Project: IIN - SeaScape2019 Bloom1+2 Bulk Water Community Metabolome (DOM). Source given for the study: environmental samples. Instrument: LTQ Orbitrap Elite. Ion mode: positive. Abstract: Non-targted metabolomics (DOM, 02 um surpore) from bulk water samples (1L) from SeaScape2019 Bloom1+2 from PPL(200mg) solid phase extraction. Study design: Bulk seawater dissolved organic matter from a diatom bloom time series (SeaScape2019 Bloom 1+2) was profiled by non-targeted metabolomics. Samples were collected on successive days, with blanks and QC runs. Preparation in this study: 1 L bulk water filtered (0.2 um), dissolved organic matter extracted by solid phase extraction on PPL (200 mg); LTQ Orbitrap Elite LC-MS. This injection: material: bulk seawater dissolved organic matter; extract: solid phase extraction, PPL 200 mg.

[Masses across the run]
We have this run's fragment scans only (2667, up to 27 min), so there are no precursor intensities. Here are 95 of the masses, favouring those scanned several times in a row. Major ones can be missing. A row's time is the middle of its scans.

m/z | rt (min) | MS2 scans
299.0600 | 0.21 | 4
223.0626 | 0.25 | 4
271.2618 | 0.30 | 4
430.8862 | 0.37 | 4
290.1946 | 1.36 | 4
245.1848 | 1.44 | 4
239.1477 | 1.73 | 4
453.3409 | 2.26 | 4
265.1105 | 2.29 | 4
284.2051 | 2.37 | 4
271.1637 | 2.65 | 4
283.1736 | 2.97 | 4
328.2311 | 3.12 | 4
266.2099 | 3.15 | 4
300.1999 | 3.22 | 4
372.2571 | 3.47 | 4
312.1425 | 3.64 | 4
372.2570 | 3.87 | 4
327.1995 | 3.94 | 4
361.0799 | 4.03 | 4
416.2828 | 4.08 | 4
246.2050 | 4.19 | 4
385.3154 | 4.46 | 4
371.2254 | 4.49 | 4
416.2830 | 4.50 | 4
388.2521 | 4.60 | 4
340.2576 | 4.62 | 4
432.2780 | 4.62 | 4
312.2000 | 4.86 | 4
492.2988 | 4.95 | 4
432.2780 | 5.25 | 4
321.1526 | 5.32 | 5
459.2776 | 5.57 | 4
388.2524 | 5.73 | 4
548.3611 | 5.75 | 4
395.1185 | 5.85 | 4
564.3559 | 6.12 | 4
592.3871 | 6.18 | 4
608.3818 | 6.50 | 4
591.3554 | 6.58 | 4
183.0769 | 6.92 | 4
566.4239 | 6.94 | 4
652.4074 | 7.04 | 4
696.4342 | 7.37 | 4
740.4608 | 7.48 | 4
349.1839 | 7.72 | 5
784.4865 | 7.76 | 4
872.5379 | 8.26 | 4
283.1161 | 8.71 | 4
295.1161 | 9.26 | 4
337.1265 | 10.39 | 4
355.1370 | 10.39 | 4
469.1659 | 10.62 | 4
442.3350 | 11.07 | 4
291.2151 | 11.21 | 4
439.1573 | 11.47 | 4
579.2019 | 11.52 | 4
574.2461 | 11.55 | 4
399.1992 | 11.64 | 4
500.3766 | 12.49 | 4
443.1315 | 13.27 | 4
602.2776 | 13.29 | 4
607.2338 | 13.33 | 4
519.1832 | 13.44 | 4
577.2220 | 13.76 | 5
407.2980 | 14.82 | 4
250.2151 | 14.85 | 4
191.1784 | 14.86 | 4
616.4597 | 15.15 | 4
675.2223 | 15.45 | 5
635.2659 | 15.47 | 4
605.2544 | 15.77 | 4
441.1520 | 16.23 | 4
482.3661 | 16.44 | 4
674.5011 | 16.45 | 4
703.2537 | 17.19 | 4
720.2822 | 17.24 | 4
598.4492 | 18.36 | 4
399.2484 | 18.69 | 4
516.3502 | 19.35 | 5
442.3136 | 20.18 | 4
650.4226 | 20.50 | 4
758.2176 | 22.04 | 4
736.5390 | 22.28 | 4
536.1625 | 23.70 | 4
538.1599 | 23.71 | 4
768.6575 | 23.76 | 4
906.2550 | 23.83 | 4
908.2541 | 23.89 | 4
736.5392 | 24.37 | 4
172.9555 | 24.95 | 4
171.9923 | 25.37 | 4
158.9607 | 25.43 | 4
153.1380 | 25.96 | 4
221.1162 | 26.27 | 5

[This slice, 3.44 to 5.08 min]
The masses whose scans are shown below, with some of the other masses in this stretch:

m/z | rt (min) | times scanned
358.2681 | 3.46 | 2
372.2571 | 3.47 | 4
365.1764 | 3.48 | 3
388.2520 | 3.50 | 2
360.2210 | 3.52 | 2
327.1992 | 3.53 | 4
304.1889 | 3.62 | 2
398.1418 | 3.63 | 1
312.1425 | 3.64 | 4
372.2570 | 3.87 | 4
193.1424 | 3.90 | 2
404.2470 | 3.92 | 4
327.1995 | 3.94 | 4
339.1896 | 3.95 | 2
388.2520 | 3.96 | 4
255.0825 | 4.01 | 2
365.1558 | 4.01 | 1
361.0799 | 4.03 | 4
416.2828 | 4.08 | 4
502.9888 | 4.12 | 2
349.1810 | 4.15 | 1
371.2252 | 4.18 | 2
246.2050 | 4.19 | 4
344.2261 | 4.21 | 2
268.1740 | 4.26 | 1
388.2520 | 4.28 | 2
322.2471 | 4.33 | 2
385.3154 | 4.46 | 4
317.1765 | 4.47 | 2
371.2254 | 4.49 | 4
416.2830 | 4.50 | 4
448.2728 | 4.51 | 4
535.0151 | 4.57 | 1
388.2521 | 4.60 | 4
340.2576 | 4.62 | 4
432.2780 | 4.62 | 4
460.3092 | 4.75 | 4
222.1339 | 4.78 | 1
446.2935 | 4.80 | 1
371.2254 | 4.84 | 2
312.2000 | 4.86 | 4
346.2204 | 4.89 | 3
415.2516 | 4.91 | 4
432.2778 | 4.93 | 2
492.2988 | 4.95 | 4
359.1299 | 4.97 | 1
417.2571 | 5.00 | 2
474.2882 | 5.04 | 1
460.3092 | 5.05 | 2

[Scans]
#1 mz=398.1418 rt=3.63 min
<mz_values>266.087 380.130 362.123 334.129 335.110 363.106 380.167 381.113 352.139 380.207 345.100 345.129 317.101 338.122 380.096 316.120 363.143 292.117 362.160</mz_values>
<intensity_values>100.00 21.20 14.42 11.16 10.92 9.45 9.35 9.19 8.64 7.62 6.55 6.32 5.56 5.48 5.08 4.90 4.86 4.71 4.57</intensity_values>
No annotation.

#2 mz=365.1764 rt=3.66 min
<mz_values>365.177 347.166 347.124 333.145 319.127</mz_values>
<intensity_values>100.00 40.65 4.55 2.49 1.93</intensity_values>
Mass differences fit H2O to 347.166. Ranked ion formulas (unconfirmed): C20H29O4S+ 0.25; C21H22FN4O+ 0.15.

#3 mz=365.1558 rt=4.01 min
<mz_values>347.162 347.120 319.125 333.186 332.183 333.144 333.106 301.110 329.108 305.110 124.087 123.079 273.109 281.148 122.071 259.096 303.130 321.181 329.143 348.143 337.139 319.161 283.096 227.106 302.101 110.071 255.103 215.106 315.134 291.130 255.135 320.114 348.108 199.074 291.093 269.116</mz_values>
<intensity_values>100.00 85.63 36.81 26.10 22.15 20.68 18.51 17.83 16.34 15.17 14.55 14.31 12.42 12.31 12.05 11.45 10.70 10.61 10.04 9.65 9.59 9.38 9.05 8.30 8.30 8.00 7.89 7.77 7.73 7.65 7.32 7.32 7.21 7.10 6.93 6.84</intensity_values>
By mass alone: 124.087 C6H10N3+, 122.071 C6H8N3+, 110.071 C5H8N3+.

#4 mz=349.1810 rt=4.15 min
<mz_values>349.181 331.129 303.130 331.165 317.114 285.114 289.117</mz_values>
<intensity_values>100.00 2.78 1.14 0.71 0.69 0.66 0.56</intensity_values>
Composition C14H30NaO8+; not identified further. This ion alone may not settle the call.

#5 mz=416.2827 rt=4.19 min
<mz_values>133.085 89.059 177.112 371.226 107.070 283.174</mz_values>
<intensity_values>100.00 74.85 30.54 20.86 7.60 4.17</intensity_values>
C18H42NO9+; most likely C18H38O9 as [M+NH4]+. No structure assigned. Estimated probability 0.83. Likely class: Organooxygen compounds.
Ranked candidates for C18H38O9 [M+NH4]+: 0.41 3,6,9,12,15,18,21,24-octaoxahexacosan-1-ol, CCOCCOCCOCCOCCOCCOCCOCCOCCO; 0.59 other
Peaks: 89.059: C4H9O2+; 107.070: C4H11O3+; 133.085: C6H13O3+; 177.112: C8H17O4+; 283.174: C12H27O7+; 371.226: C16H35O9+ (loss of C2H7N)

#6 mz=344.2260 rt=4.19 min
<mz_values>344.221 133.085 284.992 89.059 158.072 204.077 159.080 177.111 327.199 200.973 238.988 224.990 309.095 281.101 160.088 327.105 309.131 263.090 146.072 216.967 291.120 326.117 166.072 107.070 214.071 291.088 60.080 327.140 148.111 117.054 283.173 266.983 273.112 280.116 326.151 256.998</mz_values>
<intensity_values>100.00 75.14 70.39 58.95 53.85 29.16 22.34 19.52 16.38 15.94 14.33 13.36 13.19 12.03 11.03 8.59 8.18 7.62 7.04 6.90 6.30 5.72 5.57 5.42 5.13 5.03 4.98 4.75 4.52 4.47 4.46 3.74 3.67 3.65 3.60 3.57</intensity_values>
Mass differences fit NH3 to 327.199. By mass alone: 133.085 C6H13O3+, 117.054 C5H9O3+, 107.070 C4H11O3+, 89.059 C4H9O2+, 60.080 C3H10N+. Often a marker: 133.085 (polyethylene glycol unit), 89.059 (polyethylene glycol unit); isomers are possible.

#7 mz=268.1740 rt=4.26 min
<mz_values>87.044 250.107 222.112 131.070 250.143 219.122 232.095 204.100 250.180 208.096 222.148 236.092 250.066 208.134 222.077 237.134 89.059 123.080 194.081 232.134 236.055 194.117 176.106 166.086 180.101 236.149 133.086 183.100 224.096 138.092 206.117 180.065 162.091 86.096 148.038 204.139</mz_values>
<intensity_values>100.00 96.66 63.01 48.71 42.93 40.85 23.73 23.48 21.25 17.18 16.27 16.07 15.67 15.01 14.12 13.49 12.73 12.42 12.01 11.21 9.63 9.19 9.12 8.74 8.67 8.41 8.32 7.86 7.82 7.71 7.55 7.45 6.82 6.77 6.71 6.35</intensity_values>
C11H26NO6+; most likely C11H22O6 as [M+NH4]+. No structure assigned.

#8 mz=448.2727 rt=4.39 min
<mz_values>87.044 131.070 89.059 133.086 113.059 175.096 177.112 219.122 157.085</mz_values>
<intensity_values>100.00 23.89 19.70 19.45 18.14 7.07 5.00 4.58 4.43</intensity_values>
Best ion formula, uncertain: C18H42NO11+. Estimated probability 0.66.
Peaks: 87.044: C4H7O2+; 89.059: C4H9O2+; 113.059: C6H9O2+; 131.070: C6H11O3+; 133.086: C6H13O3+; 157.085: C8H13O3+; 175.096: C8H15O4+; 177.112: C8H17O4+; 219.122: C10H19O5+

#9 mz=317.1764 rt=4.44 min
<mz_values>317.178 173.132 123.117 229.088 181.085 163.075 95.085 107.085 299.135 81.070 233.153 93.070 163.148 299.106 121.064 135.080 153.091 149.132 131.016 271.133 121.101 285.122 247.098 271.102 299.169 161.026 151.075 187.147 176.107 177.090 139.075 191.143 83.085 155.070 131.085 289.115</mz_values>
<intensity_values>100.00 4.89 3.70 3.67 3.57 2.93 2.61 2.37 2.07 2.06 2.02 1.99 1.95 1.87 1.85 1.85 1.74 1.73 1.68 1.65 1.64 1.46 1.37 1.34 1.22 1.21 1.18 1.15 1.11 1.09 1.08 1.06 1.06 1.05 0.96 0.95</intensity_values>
Ranked ion formulas (unconfirmed): C16H29O4S+ 0.52. Top candidate: [M+H]+ of C16H28O4S. Under C16H29O4S+: assigned product ions: 247.098 C11H19O4S+, 233.153 C15H21O2+, 229.088 C11H17O3S+, 191.143 C13H19O+, 187.147 C14H19+, 181.085 C10H13O3+, 173.132 C13H17+, 163.148 C12H19+, 163.075 C10H11O2+, 161.026 C6H9O3S+, 155.070 C8H11O3+, 153.091 C9H13O2+, 151.075 C9H11O2+, 149.132 C11H17+, 139.075 C8H11O2+, 135.080 C9H11O+, 131.085 C10H11+, 131.016 C5H7O2S+, 123.117 C9H15+, 121.101 C9H13+, 121.064 C8H9O+, 107.085 C8H11+, 95.085 C7H11+, 93.070 C7H9+, 83.085 C6H11+, 81.070 C6H9+.

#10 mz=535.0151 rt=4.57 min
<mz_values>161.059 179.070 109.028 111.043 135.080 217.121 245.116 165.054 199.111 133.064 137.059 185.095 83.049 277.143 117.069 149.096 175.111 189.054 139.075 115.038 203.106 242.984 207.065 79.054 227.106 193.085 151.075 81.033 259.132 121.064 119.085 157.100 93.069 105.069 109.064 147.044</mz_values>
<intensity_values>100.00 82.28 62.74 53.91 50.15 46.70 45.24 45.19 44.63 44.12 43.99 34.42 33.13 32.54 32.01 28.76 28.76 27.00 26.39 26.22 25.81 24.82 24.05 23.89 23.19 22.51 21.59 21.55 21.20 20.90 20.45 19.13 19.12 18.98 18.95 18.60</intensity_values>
By mass alone: 157.100 C12H13+, 151.075 C9H11O2+, 149.096 C10H13O+, 139.075 C8H11O2+, 137.059 C8H9O2+, 135.080 C9H11O+, 121.064 C8H9O+, 119.085 C9H11+, 117.069 C9H9+, 115.038 C5H7O3+, 111.043 C6H7O2+, 109.064 C7H9O+, 109.028 C6H5O2+, 105.069 C8H9+, 93.069 C7H9+, 83.049 C5H7O+, 81.033 C5H5O+, 79.054 C6H7+.

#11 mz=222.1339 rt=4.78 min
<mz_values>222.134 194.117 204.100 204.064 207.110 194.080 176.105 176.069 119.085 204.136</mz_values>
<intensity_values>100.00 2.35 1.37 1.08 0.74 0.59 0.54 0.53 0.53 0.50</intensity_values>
Best ion formula, uncertain: C10H16N5O+.

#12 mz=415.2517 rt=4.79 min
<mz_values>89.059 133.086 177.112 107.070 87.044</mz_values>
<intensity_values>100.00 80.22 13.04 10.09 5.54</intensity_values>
C18H38O10, seen as [M+H]+; assigned to Nonaethylene glycol, OCCOCCOCCOCCOCCOCCOCCOCCOCCO. Estimated probability 0.92. Likely class: Organooxygen compounds.
Ranked candidates for C18H38O10 [M+H]+: 0.92 Nonaethylene glycol, OCCOCCOCCOCCOCCOCCOCCOCCOCCO; 0.08 other
Peaks: 87.044: C4H7O2+; 89.059: C4H9O2+ (*CCOCCO); 107.070: C4H11O3+ (*OCCOCCO); 133.086: C6H13O3+ (*CCOCCOCCO); 177.112: C8H17O4+ (*CCOCCOCCOCCO)

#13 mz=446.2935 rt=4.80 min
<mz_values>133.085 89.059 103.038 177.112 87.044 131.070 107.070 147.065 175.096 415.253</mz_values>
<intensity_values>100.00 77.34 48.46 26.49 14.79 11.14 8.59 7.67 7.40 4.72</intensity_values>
C19H44NO10+; most likely C19H40O10 as [M+NH4]+. No structure assigned. Estimated probability 0.79. Likely class: Organooxygen compounds.
Peaks: 87.044: C4H7O2+; 89.059: C4H9O2+; 103.038: C4H7O3+; 107.070: C4H11O3+; 131.070: C6H11O3+; 133.085: C6H13O3+; 147.065: C6H11O4+; 175.096: C8H15O4+; 177.112: C8H17O4+; 415.253: C18H39O10+ (loss of CH5N)

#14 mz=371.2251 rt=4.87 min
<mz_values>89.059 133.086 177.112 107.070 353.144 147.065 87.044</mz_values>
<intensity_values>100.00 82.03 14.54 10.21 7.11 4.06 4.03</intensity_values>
[M+H]+ of C16H34O9, probably Octaethylene glycol, OCCOCCOCCOCCOCCOCCOCCOCCO. Estimated probability 0.90. Likely class: Organooxygen compounds.
Ranked candidates for C16H34O9 [M+H]+: 0.90 Octaethylene glycol, OCCOCCOCCOCCOCCOCCOCCOCCO; 0.10 other
Peaks: 87.044: C4H7O2+; 89.059: C4H9O2+ (*CCOCCO); 107.070: C4H11O3+ (*OCCOCCO); 133.086: C6H13O3+ (*CCOCCOCCO); 147.065: C6H11O4+; 177.112: C8H17O4+ (*CCOCCOCCOCCO)

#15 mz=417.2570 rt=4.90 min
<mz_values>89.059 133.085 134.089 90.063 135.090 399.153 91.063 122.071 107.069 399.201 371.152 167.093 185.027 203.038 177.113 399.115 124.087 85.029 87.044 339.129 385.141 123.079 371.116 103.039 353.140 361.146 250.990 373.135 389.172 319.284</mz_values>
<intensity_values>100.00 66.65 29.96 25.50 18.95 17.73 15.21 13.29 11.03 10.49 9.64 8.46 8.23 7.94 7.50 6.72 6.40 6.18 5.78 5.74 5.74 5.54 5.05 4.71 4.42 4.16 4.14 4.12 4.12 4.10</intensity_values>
By mass alone: 133.085 C6H13O3+, 122.071 C6H8N3+, 107.069 C4H11O3+, 89.059 C4H9O2+, 87.044 C4H7O2+, 85.029 C4H5O2+. Often a marker: 133.085 (polyethylene glycol unit), 89.059 (polyethylene glycol unit); isomers are possible. Ranked ion formulas (unconfirmed): C20H37N2O7+ 0.09.

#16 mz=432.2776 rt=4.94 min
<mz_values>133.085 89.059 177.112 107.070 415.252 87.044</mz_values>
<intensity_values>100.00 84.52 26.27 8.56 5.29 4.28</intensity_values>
Appears at about the same time as scan 12, and the two masses fit one molecule, C18H38O10, as [M+H]+ there and [M+NH4]+ here. [M+NH4]+ of C18H38O10, probably Nonaethylene glycol, OCCOCCOCCOCCOCCOCCOCCOCCOCCO. Estimated probability 0.88.
Ranked candidates for C18H38O10 [M+NH4]+: 0.88 Nonaethylene glycol, OCCOCCOCCOCCOCCOCCOCCOCCOCCO; 0.12 other
Peaks: 87.044: C4H7O2+; 89.059: C4H9O2+ (*CCOCCO); 107.070: C4H11O3+ (*OCCOCCO); 133.085: C6H13O3+ (*CCOCCOCCO); 177.112: C8H17O4+ (*CCOCCOCCOCCO); 415.252: C18H39O10+ (loss of NH3)

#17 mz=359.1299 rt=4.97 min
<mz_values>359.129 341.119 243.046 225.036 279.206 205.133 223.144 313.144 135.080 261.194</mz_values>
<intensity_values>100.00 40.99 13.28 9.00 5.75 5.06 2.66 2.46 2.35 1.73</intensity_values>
By mass alone: 135.080 C9H11O+. Ranked ion formulas (unconfirmed): C20H23O4S+ 0.10.

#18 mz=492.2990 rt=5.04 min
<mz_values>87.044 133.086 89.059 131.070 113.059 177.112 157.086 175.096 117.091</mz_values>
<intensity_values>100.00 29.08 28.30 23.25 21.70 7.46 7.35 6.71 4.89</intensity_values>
[M+NH4]+ of C20H42O12; a weak lead is OCCOCCOCCOCCOCCOOCCOCCOCCOCCOCCO or something close to it. Estimated probability 0.52. Likely class: Organooxygen compounds.
Ranked candidates for C20H42O12 [M+NH4]+: 0.20 OCCOCCOCCOCCOCCOOCCOCCOCCOCCOCCO; 0.80 other
Peaks: 87.044: C4H7O2+; 89.059: C4H9O2+; 113.059: C6H9O2+; 117.091: C6H13O2+; 131.070: C6H11O3+; 133.086: C6H13O3+; 157.086: C8H13O3+; 175.096: C8H15O4+; 177.112: C8H17O4+

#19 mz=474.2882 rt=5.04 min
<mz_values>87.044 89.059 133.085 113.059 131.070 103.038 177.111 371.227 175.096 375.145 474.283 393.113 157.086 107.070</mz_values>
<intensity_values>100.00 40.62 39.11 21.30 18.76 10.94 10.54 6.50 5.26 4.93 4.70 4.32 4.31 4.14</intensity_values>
C20H44NO11+; most likely C20H40O11 as [M+NH4]+. No structure assigned. Estimated probability 0.88.
Peaks: 87.044: C4H7O2+; 89.059: C4H9O2+; 103.038: C4H7O3+; 107.070: C4H11O3+; 113.059: C6H9O2+; 131.070: C6H11O3+; 133.085: C6H13O3+; 157.086: C8H13O3+; 175.096: C8H15O4+; 177.111: C8H17O4+; 371.227: C16H35O9+

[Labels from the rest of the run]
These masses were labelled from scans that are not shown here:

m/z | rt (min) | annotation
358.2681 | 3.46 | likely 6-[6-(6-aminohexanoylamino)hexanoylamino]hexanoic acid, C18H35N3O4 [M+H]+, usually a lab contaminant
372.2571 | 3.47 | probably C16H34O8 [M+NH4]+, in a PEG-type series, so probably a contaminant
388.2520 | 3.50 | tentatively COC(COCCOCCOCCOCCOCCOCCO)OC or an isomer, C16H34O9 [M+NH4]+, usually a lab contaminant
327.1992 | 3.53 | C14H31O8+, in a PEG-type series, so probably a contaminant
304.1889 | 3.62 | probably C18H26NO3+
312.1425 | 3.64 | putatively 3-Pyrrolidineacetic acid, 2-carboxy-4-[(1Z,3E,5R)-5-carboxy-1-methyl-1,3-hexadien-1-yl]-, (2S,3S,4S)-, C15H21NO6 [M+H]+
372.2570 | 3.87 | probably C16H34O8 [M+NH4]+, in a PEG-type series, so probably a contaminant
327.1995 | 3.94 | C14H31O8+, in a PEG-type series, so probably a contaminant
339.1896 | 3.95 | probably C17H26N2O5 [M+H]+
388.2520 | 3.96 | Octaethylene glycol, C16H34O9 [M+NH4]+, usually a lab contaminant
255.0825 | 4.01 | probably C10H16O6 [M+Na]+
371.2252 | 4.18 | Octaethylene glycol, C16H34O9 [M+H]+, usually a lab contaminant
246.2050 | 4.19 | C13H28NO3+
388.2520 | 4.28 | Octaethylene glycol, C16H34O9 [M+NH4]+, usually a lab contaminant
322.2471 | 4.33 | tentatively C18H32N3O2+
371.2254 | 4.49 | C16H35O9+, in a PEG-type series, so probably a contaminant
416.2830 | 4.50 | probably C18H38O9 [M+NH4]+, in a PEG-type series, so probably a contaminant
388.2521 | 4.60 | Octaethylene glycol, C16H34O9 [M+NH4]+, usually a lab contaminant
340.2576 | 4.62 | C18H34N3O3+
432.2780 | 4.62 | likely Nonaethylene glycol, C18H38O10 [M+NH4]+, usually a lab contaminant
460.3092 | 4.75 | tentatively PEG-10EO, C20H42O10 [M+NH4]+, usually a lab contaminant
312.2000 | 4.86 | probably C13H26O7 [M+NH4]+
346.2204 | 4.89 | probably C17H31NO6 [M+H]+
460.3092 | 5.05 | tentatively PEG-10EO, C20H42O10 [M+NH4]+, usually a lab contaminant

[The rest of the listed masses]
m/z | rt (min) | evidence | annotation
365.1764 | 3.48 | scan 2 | not assigned
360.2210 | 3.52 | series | probably an ethoxylated polymer, one of a series 44.026 Da apart in neutral mass
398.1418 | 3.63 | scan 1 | not assigned
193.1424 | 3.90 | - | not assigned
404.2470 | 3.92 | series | probably an ethoxylated polymer, one of a series 44.026 Da apart in neutral mass
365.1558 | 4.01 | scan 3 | not assigned
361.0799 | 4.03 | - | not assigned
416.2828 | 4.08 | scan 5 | probably C18H38O9 [M+NH4]+, in a PEG-type series, so probably a contaminant
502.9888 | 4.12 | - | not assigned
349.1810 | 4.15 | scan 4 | probably C14H30NaO8+
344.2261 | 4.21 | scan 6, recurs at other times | not assigned (perhaps background, or a peak's tail)
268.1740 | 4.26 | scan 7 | probably C11H22O6 [M+NH4]+
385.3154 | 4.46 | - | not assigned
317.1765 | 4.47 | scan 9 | not assigned
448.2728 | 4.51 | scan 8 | tentatively C18H42NO11+, in a PEG-type series, so probably a contaminant
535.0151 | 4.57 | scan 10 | not assigned
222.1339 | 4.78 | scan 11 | tentatively C10H16N5O+
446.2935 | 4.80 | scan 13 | probably C19H40O10 [M+NH4]+, in a PEG-type series, so probably a contaminant
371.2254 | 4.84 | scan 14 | likely Octaethylene glycol, C16H34O9 [M+H]+, usually a lab contaminant
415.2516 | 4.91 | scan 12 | Nonaethylene glycol, C18H38O10 [M+H]+, usually a lab contaminant
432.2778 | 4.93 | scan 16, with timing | probably [M+NH4]+ of the molecule that gives 415.2516 (Nonaethylene glycol), usually a lab contaminant
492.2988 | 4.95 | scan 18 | tentatively OCCOCCOCCOCCOCCOOCCOCCOCCOCCOCCO or an isomer, C20H42O12 [M+NH4]+, usually a lab contaminant
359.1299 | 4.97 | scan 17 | not assigned
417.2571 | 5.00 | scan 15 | not assigned
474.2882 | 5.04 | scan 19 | probably C20H40O11 [M+NH4]+

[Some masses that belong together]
- At 4.91 min, 2 masses probably come from one molecule, Nonaethylene glycol (C18H38O10), usually a lab contaminant: 415.2516 [M+H]+ and 432.2778 [M+NH4]+.